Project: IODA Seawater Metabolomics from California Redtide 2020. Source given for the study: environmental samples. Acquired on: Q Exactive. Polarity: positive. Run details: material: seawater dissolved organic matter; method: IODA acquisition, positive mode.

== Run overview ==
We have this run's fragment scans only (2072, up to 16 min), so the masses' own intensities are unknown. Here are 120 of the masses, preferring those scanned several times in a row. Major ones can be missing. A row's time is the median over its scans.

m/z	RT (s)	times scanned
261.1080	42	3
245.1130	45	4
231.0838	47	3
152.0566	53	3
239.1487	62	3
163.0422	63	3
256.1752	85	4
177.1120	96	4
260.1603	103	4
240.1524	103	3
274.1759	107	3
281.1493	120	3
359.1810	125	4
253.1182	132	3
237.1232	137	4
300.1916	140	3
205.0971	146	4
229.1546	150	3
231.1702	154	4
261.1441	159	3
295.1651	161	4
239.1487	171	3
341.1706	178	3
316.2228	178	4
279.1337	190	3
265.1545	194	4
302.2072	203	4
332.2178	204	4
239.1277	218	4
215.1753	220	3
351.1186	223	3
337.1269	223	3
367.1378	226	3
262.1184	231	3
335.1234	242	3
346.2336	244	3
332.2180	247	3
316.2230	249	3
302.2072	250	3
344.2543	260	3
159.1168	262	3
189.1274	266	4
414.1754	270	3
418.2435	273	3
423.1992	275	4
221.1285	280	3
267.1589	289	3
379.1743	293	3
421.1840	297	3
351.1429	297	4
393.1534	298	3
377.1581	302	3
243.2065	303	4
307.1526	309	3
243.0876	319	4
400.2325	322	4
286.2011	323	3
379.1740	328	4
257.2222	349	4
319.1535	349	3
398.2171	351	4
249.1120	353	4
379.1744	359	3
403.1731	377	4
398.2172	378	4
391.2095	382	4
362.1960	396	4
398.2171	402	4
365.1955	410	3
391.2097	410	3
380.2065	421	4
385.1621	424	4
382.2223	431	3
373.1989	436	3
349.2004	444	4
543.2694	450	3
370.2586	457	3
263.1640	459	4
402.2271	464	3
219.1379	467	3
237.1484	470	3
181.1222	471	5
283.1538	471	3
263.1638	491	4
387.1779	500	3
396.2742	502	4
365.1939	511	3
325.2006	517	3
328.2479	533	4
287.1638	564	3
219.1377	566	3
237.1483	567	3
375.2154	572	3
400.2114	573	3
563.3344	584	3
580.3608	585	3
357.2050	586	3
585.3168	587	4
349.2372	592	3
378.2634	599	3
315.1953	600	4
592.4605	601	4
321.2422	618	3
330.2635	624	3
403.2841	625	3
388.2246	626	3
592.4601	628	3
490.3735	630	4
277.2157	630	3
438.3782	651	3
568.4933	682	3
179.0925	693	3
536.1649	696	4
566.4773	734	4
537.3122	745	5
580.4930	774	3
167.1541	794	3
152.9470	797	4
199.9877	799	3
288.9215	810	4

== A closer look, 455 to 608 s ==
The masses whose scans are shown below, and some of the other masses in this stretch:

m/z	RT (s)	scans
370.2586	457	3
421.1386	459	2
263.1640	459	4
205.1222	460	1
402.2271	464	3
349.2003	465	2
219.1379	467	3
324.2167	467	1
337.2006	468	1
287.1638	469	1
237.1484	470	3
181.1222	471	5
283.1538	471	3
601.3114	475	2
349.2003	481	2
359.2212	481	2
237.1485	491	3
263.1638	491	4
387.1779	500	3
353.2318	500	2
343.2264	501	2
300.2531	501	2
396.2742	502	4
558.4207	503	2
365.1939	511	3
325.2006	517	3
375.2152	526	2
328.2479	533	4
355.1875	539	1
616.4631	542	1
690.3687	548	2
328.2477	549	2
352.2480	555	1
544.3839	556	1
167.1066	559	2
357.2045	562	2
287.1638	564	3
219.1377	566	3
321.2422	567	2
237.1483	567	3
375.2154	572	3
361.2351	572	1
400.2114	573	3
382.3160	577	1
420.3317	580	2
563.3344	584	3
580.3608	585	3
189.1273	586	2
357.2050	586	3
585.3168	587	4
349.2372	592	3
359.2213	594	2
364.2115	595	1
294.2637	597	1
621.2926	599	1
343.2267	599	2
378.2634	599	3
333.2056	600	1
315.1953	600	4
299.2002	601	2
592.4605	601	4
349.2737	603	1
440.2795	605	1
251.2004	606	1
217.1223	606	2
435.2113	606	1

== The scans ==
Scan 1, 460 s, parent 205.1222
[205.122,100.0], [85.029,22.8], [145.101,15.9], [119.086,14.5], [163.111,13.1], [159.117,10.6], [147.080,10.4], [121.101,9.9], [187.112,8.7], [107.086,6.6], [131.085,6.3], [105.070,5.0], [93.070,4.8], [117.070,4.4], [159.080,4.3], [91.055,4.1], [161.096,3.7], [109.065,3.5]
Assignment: Ion formula C13H17O2+; adduct and structure open. Estimated probability 1.00.
Peak assignments: m/z 85.029 C4H5O2+ (loss of C9H12) | m/z 91.055 C7H7+ (loss of C6H10O2) | m/z 93.070 C7H9+ (loss of C6H8O2) | m/z 105.070 C8H9+ (loss of C5H8O2) | m/z 107.086 C8H11+ (loss of C5H6O2) | m/z 109.065 C7H9O+ (loss of C6H8O) | m/z 117.070 C9H9+ (loss of C4H8O2) | m/z 119.086 C9H11+ (loss of C4H6O2) | m/z 147.080 C10H11O+ (loss of C3H6O) | m/z 159.080 C11H11O+ (loss of C2H6O) | m/z 159.117 C12H15+ (loss of CH2O2) | m/z 161.096 C11H13O+ (loss of C2H4O) | m/z 163.111 C11H15O+ (loss of C2H2O) | m/z 187.112 C13H15O+ (loss of H2O) | m/z 205.122 C13H17O2+ precursor

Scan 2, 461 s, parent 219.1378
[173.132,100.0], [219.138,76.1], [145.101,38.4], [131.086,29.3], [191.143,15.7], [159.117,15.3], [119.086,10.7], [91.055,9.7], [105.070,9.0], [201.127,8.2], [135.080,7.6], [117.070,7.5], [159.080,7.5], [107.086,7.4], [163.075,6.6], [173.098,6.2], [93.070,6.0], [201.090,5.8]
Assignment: Ion formula C14H19O2+; adduct and structure open. Estimated probability 1.00.
Peak assignments: m/z 91.055 C7H7+ (loss of C7H12O2) | m/z 93.070 C7H9+ (loss of C7H10O2) | m/z 105.070 C8H9+ (loss of C6H10O2) | m/z 107.086 C8H11+ (loss of C6H8O2) | m/z 117.070 C9H9+ (loss of C5H10O2) | m/z 119.086 C9H11+ (loss of C5H8O2) | m/z 159.080 C11H11O+ (loss of C3H8O) | m/z 159.117 C12H15+ (loss of C2H4O2) | m/z 163.075 C10H11O2+ (loss of C4H8) | m/z 173.132 C13H17+ (loss of CH2O2) | m/z 191.143 C13H19O+ (loss of CO) | m/z 201.127 C14H17O+ (loss of H2O) | m/z 219.138 C14H19O2+ precursor

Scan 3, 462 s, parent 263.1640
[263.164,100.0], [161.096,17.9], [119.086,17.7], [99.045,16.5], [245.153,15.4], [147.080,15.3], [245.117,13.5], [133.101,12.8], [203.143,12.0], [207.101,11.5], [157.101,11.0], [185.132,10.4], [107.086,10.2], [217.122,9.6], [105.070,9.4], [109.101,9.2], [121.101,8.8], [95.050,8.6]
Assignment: Ion formula C16H23O3+; adduct and structure open. Estimated probability 1.00.
Peak assignments: m/z 95.050 C6H7O+ (loss of C10H16O2) | m/z 99.045 C5H7O2+ (loss of C11H16O) | m/z 105.070 C8H9+ (loss of C8H14O3) | m/z 107.086 C8H11+ (loss of C8H12O3) | m/z 109.101 C8H13+ (loss of C8H10O3) | m/z 119.086 C9H11+ (loss of C7H12O3) | m/z 147.080 C10H11O+ (loss of C6H12O2) | m/z 157.101 C12H13+ (loss of C4H10O3) | m/z 161.096 C11H13O+ (loss of C5H10O2) | m/z 185.132 C14H17+ (loss of C2H6O3) | m/z 203.143 C14H19O+ (loss of C2H4O2) | m/z 207.101 C12H15O3+ (loss of C4H8) | m/z 217.122 C14H17O2+ (loss of C2H6O) | m/z 245.153 C16H21O2+ (loss of H2O) | m/z 263.164 C16H23O3+ precursor

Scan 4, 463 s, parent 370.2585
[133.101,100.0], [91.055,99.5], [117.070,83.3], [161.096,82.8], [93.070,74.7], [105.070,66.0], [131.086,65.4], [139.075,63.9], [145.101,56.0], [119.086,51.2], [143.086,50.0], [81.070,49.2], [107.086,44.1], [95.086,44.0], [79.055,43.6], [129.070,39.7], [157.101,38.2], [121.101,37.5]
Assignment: Ion formula C20H36NO5+; adduct and structure open. Estimated probability 1.00.
Peak assignments: m/z 79.055 C6H7+ | m/z 81.070 C6H9+ | m/z 91.055 C7H7+ | m/z 93.070 C7H9+ | m/z 95.086 C7H11+ | m/z 105.070 C8H9+ | m/z 107.086 C8H11+ | m/z 117.070 C9H9+ | m/z 119.086 C9H11+ | m/z 129.070 C10H9+ | m/z 139.075 C8H11O2+ | m/z 143.086 C11H11+ | m/z 157.101 C12H13+ | m/z 161.096 C11H13O+

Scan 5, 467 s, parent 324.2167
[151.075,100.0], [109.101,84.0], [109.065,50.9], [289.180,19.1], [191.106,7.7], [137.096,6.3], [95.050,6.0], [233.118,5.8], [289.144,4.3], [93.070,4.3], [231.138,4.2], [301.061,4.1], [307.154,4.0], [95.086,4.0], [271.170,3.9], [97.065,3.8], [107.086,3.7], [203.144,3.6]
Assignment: Ion formula C18H30NO4+; adduct and structure open. Estimated probability 1.00.
Peak assignments: m/z 93.070 C7H9+ | m/z 95.050 C6H7O+ | m/z 109.065 C7H9O+ | m/z 109.101 C8H13+ | m/z 137.096 C9H13O+ (loss of C9H17NO3) | m/z 151.075 C9H11O2+ (loss of C9H19NO2) | m/z 191.106 C12H15O2+ (loss of C6H15NO2) | m/z 231.138 C15H19O2+ | m/z 289.180 C18H25O3+ (loss of H2O + NH3)

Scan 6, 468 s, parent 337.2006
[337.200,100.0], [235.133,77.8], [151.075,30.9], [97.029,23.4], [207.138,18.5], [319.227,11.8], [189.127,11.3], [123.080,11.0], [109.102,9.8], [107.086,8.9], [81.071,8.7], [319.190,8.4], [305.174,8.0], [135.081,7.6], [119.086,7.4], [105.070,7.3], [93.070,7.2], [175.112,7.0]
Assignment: Ion formula C19H29O5+; adduct and structure open. Estimated probability 1.00.
Peak assignments: m/z 81.071 C6H9+ | m/z 93.070 C7H9+ | m/z 97.029 C5H5O2+ | m/z 105.070 C8H9+ | m/z 107.086 C8H11+ | m/z 109.102 C8H13+ | m/z 119.086 C9H11+ | m/z 151.075 C9H11O2+ (loss of C10H18O3) | m/z 175.112 C12H15O+ (loss of C7H14O4) | m/z 189.127 C13H17O+ (loss of C6H12O4) | m/z 207.138 C13H19O2+ (loss of C6H10O3) | m/z 235.133 C14H19O3+ (loss of C5H10O2) | m/z 305.174 C18H25O4+ (loss of CH4O) | m/z 319.190 C19H27O4+ (loss of H2O) | m/z 337.200 C19H29O5+ precursor

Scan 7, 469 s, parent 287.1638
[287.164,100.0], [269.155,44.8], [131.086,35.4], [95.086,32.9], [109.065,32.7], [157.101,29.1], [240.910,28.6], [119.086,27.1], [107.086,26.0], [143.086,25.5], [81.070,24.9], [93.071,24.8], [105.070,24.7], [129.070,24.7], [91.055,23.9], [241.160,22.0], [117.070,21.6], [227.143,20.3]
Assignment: Ion formula C18H23O3+; adduct and structure open. Estimated probability 1.00.
Peak assignments: m/z 81.070 C6H9+ | m/z 91.055 C7H7+ (loss of C11H16O3) | m/z 93.071 C7H9+ (loss of C11H14O3) | m/z 95.086 C7H11+ (loss of C11H12O3) | m/z 105.070 C8H9+ (loss of C10H14O3) | m/z 107.086 C8H11+ (loss of C10H12O3) | m/z 109.065 C7H9O+ (loss of C11H14O2) | m/z 117.070 C9H9+ (loss of C9H14O3) | m/z 119.086 C9H11+ (loss of C9H12O3) | m/z 129.070 C10H9+ (loss of C8H14O3) | m/z 143.086 C11H11+ (loss of C7H12O3) | m/z 157.101 C12H13+ (loss of C6H10O3) | m/z 227.143 C16H19O+ (loss of C2H4O2) | m/z 241.160 C17H21O+ (loss of CH2O2) | m/z 269.155 C18H21O2+ (loss of H2O) | m/z 287.164 C18H23O3+ precursor

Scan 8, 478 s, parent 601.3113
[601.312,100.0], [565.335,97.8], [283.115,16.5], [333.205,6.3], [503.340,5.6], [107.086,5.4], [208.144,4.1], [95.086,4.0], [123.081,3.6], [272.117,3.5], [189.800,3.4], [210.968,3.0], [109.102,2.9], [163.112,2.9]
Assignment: Mass differences fit HCl to 565.335. By mass alone: 107.086 C8H11+.

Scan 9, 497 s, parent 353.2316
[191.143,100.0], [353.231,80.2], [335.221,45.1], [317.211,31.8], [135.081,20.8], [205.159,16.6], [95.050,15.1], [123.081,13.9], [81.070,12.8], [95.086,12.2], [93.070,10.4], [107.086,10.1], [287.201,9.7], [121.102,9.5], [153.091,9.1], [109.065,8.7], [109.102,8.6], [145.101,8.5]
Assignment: Ion formula C20H33O5+; adduct and structure open. Estimated probability 1.00.
Peak assignments: m/z 81.070 C6H9+ | m/z 93.070 C7H9+ | m/z 95.050 C6H7O+ | m/z 95.086 C7H11+ | m/z 107.086 C8H11+ | m/z 109.065 C7H9O+ | m/z 109.102 C8H13+ | m/z 153.091 C9H13O2+ | m/z 191.143 C13H19O+ (loss of C7H14O4) | m/z 205.159 C14H21O+ (loss of C6H12O4) | m/z 287.201 C19H27O2+ | m/z 317.211 C20H29O3+ (loss of 2 H2O) | m/z 335.221 C20H31O4+ (loss of H2O) | m/z 353.231 C20H33O5+ precursor

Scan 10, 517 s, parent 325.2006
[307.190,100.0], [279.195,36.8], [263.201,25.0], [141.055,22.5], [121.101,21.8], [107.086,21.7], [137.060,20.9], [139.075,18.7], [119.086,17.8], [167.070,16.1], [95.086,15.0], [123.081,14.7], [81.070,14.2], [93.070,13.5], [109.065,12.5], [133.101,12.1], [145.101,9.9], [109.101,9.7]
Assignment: Ion formula C18H29O5+; adduct and structure open. Estimated probability 0.99.
Peak assignments: m/z 81.070 C6H9+ | m/z 93.070 C7H9+ | m/z 95.086 C7H11+ | m/z 107.086 C8H11+ | m/z 109.065 C7H9O+ | m/z 109.101 C8H13+ | m/z 119.086 C9H11+ | m/z 137.060 C8H9O2+ (loss of C10H20O3) | m/z 139.075 C8H11O2+ (loss of C10H18O3) | m/z 141.055 C7H9O3+ (loss of C11H20O2) | m/z 167.070 C9H11O3+ (loss of C9H18O2) | m/z 263.201 C17H27O2+ (loss of CH2O3) | m/z 279.195 C17H27O3+ (loss of CH2O2) | m/z 307.190 C18H27O4+ (loss of H2O)

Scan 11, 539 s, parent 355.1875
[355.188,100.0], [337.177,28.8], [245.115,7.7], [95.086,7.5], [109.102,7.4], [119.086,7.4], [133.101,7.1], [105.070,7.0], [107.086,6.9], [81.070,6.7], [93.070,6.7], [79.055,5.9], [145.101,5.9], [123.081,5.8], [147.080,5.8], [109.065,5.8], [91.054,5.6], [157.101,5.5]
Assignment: Ion C20H28NaO4+, likely [M+Na]+ of C20H28O4; structure open. Estimated probability 0.98.
Peak assignments: m/z 79.055 C6H7+ | m/z 81.070 C6H9+ | m/z 91.054 C7H7+ | m/z 93.070 C7H9+ | m/z 95.086 C7H11+ | m/z 105.070 C8H9+ | m/z 107.086 C8H11+ | m/z 109.065 C7H9O+ | m/z 109.102 C8H13+ | m/z 119.086 C9H11+ | m/z 147.080 C10H11O+ | m/z 157.101 C12H13+ (loss of C8H15NaO4) | m/z 245.115 C13H18NaO3+ (loss of C7H10O) | m/z 337.177 C20H26NaO3+ (loss of H2O) | m/z 355.188 C20H28NaO4+ precursor

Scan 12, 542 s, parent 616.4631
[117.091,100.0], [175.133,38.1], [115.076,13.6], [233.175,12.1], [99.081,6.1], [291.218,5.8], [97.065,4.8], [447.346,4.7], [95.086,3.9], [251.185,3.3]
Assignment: [M+NH4]+ of C30H62O11: PPG (10), CC(O)COC(C)COC(C)COC(C)COC(C)COC(C)COC(C)COC(C)COC(C)COC(C)CO, or an isomer much like it. Estimated probability 0.94. Class: Organooxygen compounds.
Structure candidates for C30H62O11 [M+NH4]+, most likely first: PPG (10), CC(O)COC(C)COC(C)COC(C)COC(C)COC(C)COC(C)COC(C)COC(C)COC(C)CO, p=0.48 | CC(O)COC(C)COC(C)COC(C)COC(C)COCC(C)OCC(C)OCC(C)OCC(C)OCC(C)O, p=0.10 | something else, p=0.42
Peak assignments: m/z 97.065 C6H9O+ | m/z 99.081 C6H11O+ | m/z 115.076 C6H11O2+ | m/z 117.091 C6H13O2+ | m/z 175.133 C9H19O3+ | m/z 233.175 C12H25O4+

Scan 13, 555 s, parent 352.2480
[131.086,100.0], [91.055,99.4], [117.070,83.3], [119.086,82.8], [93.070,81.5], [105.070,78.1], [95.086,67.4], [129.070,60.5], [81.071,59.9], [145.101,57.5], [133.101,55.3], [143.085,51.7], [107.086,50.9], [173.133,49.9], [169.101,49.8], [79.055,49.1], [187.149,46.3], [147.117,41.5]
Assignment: Ion C20H34NO4+, likely [M+NH4]+ of C20H30O4; structure open. Estimated probability 0.96.
Peak assignments: m/z 79.055 C6H7+ | m/z 81.071 C6H9+ | m/z 91.055 C7H7+ | m/z 93.070 C7H9+ | m/z 95.086 C7H11+ | m/z 105.070 C8H9+ | m/z 107.086 C8H11+ | m/z 117.070 C9H9+ | m/z 119.086 C9H11+ | m/z 129.070 C10H9+ | m/z 143.085 C11H11+ | m/z 147.117 C11H15+ | m/z 169.101 C13H13+ | m/z 173.133 C13H17+ (loss of C7H17NO4) | m/z 187.149 C14H19+ (loss of C6H15NO4)

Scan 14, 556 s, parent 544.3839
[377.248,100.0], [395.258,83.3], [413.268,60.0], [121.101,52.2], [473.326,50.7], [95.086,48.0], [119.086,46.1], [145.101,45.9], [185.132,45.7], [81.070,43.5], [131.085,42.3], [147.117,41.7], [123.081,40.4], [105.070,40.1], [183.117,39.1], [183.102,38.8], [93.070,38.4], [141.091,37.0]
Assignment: Candidate ion formulas, none certain: C29H54NO8+ 0.60. Assuming C29H54NO8+: assigned product ions: 473.326 C29H45O5+, 413.268 C26H37O4+, 185.132 C14H17+, 183.117 C14H15+, 183.102 C10H15O3+, 147.117 C11H15+, 141.091 C8H13O2+, 119.086 C9H11+, 105.070 C8H9+, 95.086 C7H11+, 93.070 C7H9+, 81.070 C6H9+.

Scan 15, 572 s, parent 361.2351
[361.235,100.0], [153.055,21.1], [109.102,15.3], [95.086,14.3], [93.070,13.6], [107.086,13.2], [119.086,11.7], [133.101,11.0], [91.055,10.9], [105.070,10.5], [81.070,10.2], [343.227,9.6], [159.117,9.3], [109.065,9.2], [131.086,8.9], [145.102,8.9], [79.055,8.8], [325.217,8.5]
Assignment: Best formula C20H34O4 as [M+Na]+; not identified further.
Peak assignments: m/z 79.055 C6H7+ | m/z 81.070 C6H9+ | m/z 91.055 C7H7+ | m/z 93.070 C7H9+ | m/z 95.086 C7H11+ | m/z 105.070 C8H9+ | m/z 107.086 C8H11+ | m/z 109.065 C7H9O+ | m/z 109.102 C8H13+ | m/z 119.086 C9H11+ | m/z 153.055 C8H9O3+ | m/z 159.117 C12H15+ | m/z 361.235 C20H34NaO4+ precursor

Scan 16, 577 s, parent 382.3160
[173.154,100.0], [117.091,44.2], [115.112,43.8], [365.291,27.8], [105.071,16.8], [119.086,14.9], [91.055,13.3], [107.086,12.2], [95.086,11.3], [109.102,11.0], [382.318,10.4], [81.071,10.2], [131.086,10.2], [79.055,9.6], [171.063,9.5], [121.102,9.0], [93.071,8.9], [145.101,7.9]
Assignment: Ion C19H44NO6+, likely [M+NH4]+ of C19H40O6; structure open. Estimated probability 0.96. Class: Organooxygen compounds.
Structure candidates for C19H40O6 [M+NH4]+, most likely first: 5,8,11,14-tetramethyl-4,7,10,13,16-pentaoxaicosan-2-ol, CCCCOCC(C)OCC(C)OCC(C)OCC(C)OCC(C)O, p=0.07 | CCCCOC(C)COC(C)COC(C)COC(C)COC(C)CO, p=0.04 | something else, p=0.89
Peak assignments: m/z 79.055 C6H7+ | m/z 81.071 C6H9+ | m/z 91.055 C7H7+ | m/z 93.071 C7H9+ | m/z 95.086 C7H11+ | m/z 105.071 C8H9+ | m/z 107.086 C8H11+ | m/z 109.102 C8H13+ | m/z 115.112 C7H15O+ | m/z 117.091 C6H13O2+ | m/z 119.086 C9H11+ | m/z 173.154 C10H21O2+ | m/z 365.291 C19H41O6+ (loss of NH3) | m/z 382.318 C19H44NO6+ precursor

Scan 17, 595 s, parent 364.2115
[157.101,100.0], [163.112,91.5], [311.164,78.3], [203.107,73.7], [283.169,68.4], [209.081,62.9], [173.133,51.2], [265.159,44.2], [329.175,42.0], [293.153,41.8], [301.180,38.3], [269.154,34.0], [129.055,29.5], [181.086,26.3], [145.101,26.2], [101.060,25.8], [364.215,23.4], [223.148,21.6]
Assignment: Ion formula C20H30NO5+; adduct and structure open. Estimated probability 0.99.
Peak assignments: m/z 101.060 C5H9O2+ | m/z 129.055 C6H9O3+ | m/z 157.101 C12H13+ | m/z 163.112 C11H15O+ | m/z 173.133 C13H17+ (loss of C7H13NO5) | m/z 181.086 C10H13O3+ (loss of C10H17NO2) | m/z 203.107 C13H15O2+ (loss of C7H15NO3) | m/z 209.081 C11H13O4+ (loss of C9H17NO) | m/z 223.148 C17H19+ | m/z 265.159 C19H21O+ | m/z 269.154 C18H21O2+ | m/z 283.169 C19H23O2+ | m/z 293.153 C20H21O2+ | m/z 301.180 C19H25O3+ (loss of CH5NO2) | m/z 311.164 C20H23O3+ (loss of 2 H2O + NH3) | m/z 329.175 C20H25O4+ (loss of H2O + NH3) | m/z 364.215 C20H30NO5+ precursor

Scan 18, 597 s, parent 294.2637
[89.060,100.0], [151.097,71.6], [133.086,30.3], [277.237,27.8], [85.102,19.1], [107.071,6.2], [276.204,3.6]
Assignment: Ion C15H36NO4+, likely [M+NH4]+ of C15H32O4; structure open. Estimated probability 0.99. Class: Organooxygen compounds.
Structure candidates for C15H32O4 [M+NH4]+, most likely first: 2-[2-(2-nonoxyethoxy)ethoxy]ethanol, CCCCCCCCCOCCOCCOCCO, p=0.45 | 2-[2-[2-(7-methyloctoxy)ethoxy]ethoxy]ethanol, CC(C)CCCCCCOCCOCCOCCO, p=0.04 | something else, p=0.51
Peak assignments: m/z 85.102 C6H13+ | m/z 107.071 C4H11O3+ (loss of C11H25NO) | m/z 151.097 C6H15O4+ (loss of C9H21N) | m/z 277.237 C15H33O4+ (loss of NH3)

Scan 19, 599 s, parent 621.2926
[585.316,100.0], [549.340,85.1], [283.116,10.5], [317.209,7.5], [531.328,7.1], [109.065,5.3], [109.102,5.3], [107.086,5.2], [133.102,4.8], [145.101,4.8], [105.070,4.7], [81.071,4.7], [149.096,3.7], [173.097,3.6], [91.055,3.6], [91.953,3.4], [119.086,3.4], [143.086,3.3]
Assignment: Mass differences fit HCl to 585.316. By mass alone: 109.102 C8H13+, 109.065 C7H9O+, 107.086 C8H11+.

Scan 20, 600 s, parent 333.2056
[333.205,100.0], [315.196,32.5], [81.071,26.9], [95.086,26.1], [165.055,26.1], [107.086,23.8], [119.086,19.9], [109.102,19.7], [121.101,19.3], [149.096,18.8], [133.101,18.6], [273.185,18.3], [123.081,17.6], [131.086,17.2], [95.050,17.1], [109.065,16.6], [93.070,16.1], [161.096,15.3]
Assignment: Level 3: related to the [M+H-H2O]+ ion of FA 18:4+1O, CCC=CCC1C(=O)C=CC1CCCCCCCC(=O)O, with +C2H2O2 (+58.0055 Da). Ion formula C20H29O4+. The formula is firmer than the structure.
Peak assignments: m/z 81.071 C6H9+ | m/z 93.070 C7H9+ | m/z 95.050 C6H7O+ | m/z 95.086 C7H11+ | m/z 107.086 C8H11+ | m/z 109.065 C7H9O+ | m/z 109.102 C8H13+ | m/z 119.086 C9H11+ | m/z 149.096 C10H13O+ (loss of C10H16O3) | m/z 161.096 C11H13O+ (loss of C9H16O3) | m/z 165.055 C9H9O3+ (loss of C11H20O) | m/z 315.196 C20H27O3+ (loss of H2O) | m/z 333.205 C20H29O4+ precursor

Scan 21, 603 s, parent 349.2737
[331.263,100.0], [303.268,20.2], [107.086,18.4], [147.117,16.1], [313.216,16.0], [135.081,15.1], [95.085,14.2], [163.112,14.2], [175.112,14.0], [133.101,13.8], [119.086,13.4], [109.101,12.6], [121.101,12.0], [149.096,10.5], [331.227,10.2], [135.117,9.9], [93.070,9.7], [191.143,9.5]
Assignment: Level 3: related to the [M+H]+ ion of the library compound, CC1=C(CCC(C)CC(=O)O)C2(C)CCCC(C)(C)C2C(=O)C1, with +C2H4 (+28.0313 Da). Ion C22H37O3+, neutral C22H36O3. The link is tentative.
Peak assignments: m/z 93.070 C7H9+ | m/z 95.085 C7H11+ | m/z 107.086 C8H11+ | m/z 109.101 C8H13+ | m/z 119.086 C9H11+ | m/z 135.117 C10H15+ | m/z 147.117 C11H15+ | m/z 149.096 C10H13O+ | m/z 163.112 C11H15O+ (loss of C11H22O2) | m/z 191.143 C13H19O+ (loss of C9H18O2) | m/z 303.268 C21H35O+ (loss of CH2O2) | m/z 331.263 C22H35O2+ (loss of H2O)

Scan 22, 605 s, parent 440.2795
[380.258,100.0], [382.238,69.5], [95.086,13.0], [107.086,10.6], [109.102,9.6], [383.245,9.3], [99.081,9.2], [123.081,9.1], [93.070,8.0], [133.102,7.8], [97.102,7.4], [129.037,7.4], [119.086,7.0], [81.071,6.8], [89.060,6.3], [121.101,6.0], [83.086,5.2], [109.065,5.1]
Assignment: Ion formula C27H38NO4+; adduct and structure open. Estimated probability 0.96.
Peak assignments: m/z 81.071 C6H9+ | m/z 83.086 C6H11+ | m/z 93.070 C7H9+ | m/z 95.086 C7H11+ | m/z 97.102 C7H13+ | m/z 99.081 C6H11O+ | m/z 107.086 C8H11+ | m/z 109.065 C7H9O+ | m/z 109.102 C8H13+ | m/z 119.086 C9H11+ | m/z 380.258 C25H34NO2+ (loss of C2H4O2) | m/z 382.238 C24H32NO3+ (loss of C3H6O)

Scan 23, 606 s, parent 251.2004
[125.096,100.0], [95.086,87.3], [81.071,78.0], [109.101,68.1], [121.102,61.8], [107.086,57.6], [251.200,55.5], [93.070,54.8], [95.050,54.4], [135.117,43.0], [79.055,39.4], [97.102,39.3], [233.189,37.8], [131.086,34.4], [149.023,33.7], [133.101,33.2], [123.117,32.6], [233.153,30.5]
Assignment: Precursor ion composition C16H27O2+; no structure assigned.
Peak assignments: m/z 79.055 C6H7+ (loss of C10H20O2) | m/z 81.071 C6H9+ (loss of C10H18O2) | m/z 93.070 C7H9+ (loss of C9H18O2) | m/z 95.050 C6H7O+ (loss of C10H20O) | m/z 95.086 C7H11+ (loss of C9H16O2) | m/z 97.102 C7H13+ (loss of C9H14O2) | m/z 107.086 C8H11+ (loss of C8H16O2) | m/z 109.101 C8H13+ (loss of C8H14O2) | m/z 123.117 C9H15+ (loss of C7H12O2) | m/z 125.096 C8H13O+ (loss of C8H14O) | m/z 135.117 C10H15+ (loss of C6H12O2) | m/z 233.189 C16H25O+ (loss of H2O) | m/z 251.200 C16H27O2+ precursor

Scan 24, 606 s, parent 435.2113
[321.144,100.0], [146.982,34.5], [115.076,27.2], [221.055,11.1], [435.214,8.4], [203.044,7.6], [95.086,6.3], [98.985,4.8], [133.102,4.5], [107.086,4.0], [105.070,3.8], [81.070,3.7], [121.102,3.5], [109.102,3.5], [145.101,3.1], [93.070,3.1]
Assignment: Ion C18H37NaO8P+, likely [M+Na]+ of C18H37O8P; structure open. Estimated probability 0.94. Class: Organic phosphoric acids and derivatives.
Structure candidates for C18H37O8P [M+Na]+, most likely first: bis(2-butoxyethyl) 2-(4-oxobutoxy)ethyl phosphate, CCCCOCCOP(=O)(OCCOCCCC)OCCOCCCC=O, p=0.11 | CCCCOCCOP(=O)(OCCOCCCC)OCCOC(=O)CCC (in silico), p=0.08 | CCCCOCCOP(=O)(OCCOCCCC)OCCOC(=O)C(C)C (in silico), p=0.03 | something else, p=0.78
Peak assignments: m/z 95.086 C7H11+ | m/z 115.076 C6H11O2+ | m/z 146.982 C2H5NaO4P+ | m/z 203.044 C6H13NaO4P+ | m/z 221.055 C6H15NaO5P+ | m/z 321.144 C12H27NaO6P+ (loss of C6H10O2) | m/z 435.214 C18H37NaO8P+ precursor

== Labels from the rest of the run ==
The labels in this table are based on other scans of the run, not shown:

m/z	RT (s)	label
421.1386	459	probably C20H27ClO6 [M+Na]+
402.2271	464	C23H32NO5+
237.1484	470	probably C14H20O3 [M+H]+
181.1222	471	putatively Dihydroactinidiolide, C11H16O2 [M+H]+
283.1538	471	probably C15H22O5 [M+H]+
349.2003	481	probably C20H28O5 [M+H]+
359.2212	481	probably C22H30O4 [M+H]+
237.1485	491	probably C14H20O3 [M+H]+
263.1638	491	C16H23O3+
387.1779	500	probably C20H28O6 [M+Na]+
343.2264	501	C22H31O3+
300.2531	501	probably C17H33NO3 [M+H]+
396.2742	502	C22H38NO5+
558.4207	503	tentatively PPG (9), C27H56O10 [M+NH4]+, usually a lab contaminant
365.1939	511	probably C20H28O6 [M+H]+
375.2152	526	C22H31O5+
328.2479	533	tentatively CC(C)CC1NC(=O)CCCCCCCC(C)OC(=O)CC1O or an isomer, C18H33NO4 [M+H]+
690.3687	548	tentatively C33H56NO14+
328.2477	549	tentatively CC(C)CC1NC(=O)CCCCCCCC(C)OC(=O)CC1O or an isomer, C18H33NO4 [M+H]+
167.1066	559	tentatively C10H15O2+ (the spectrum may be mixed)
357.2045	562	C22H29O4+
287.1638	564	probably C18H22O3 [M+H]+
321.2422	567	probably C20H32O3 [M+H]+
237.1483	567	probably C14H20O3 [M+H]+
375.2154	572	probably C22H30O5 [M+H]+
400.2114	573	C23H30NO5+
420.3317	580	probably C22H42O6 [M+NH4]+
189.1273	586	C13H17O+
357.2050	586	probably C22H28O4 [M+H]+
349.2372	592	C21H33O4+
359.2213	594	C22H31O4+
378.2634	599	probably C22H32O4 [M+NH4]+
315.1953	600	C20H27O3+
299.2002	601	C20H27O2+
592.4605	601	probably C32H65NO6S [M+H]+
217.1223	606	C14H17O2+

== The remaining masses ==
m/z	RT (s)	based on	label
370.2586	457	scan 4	C20H36NO5+
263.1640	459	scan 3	C16H23O3+
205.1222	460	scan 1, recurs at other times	C13H17O2+ (perhaps background, or a peak's tail)
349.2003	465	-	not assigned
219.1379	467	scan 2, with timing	probably [M+H-H2O]+ of the molecule that gives 237.1484 (C14H20O3)
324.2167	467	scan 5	C18H30NO4+
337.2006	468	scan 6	C19H29O5+
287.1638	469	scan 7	C18H23O3+
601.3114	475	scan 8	not assigned
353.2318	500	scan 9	C20H33O5+
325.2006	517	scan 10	C18H29O5+
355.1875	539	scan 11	probably C20H28O4 [M+Na]+
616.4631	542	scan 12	PPG (10) or an isomer, C30H62O11 [M+NH4]+, usually a lab contaminant
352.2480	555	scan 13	probably C20H30O4 [M+NH4]+
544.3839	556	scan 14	not assigned
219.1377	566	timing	probably [M+H-H2O]+ of the molecule that gives 237.1483 (C14H20O3)
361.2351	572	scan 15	probably C20H34O4 [M+Na]+
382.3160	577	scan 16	probably C19H40O6 [M+NH4]+
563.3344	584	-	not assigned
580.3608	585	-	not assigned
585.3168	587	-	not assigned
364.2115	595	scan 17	C20H30NO5+
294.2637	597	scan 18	probably C15H32O4 [M+NH4]+
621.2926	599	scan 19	not assigned
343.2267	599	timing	probably [M+H-H2O]+ of the molecule that gives 378.2634 (C22H32O4)
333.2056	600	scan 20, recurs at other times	C20H29O4+ (perhaps background, or a peak's tail)
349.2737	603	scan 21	probably C22H36O3 [M+H]+
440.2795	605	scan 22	C27H38NO4+
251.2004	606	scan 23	C16H27O2+
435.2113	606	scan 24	probably C18H37O8P [M+Na]+

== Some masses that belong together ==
- At 470 s, 2 masses probably come from one molecule, C14H20O3: 237.1484 [M+H]+ and 219.1379 [M+H-H2O]+.
- At 567 s, 2 masses probably come from one molecule, C14H20O3: 237.1483 [M+H]+ and 219.1377 [M+H-H2O]+.
- At 599 s, 2 masses probably come from one molecule, C22H32O4: 378.2634 [M+NH4]+ and 343.2267 [M+H-H2O]+.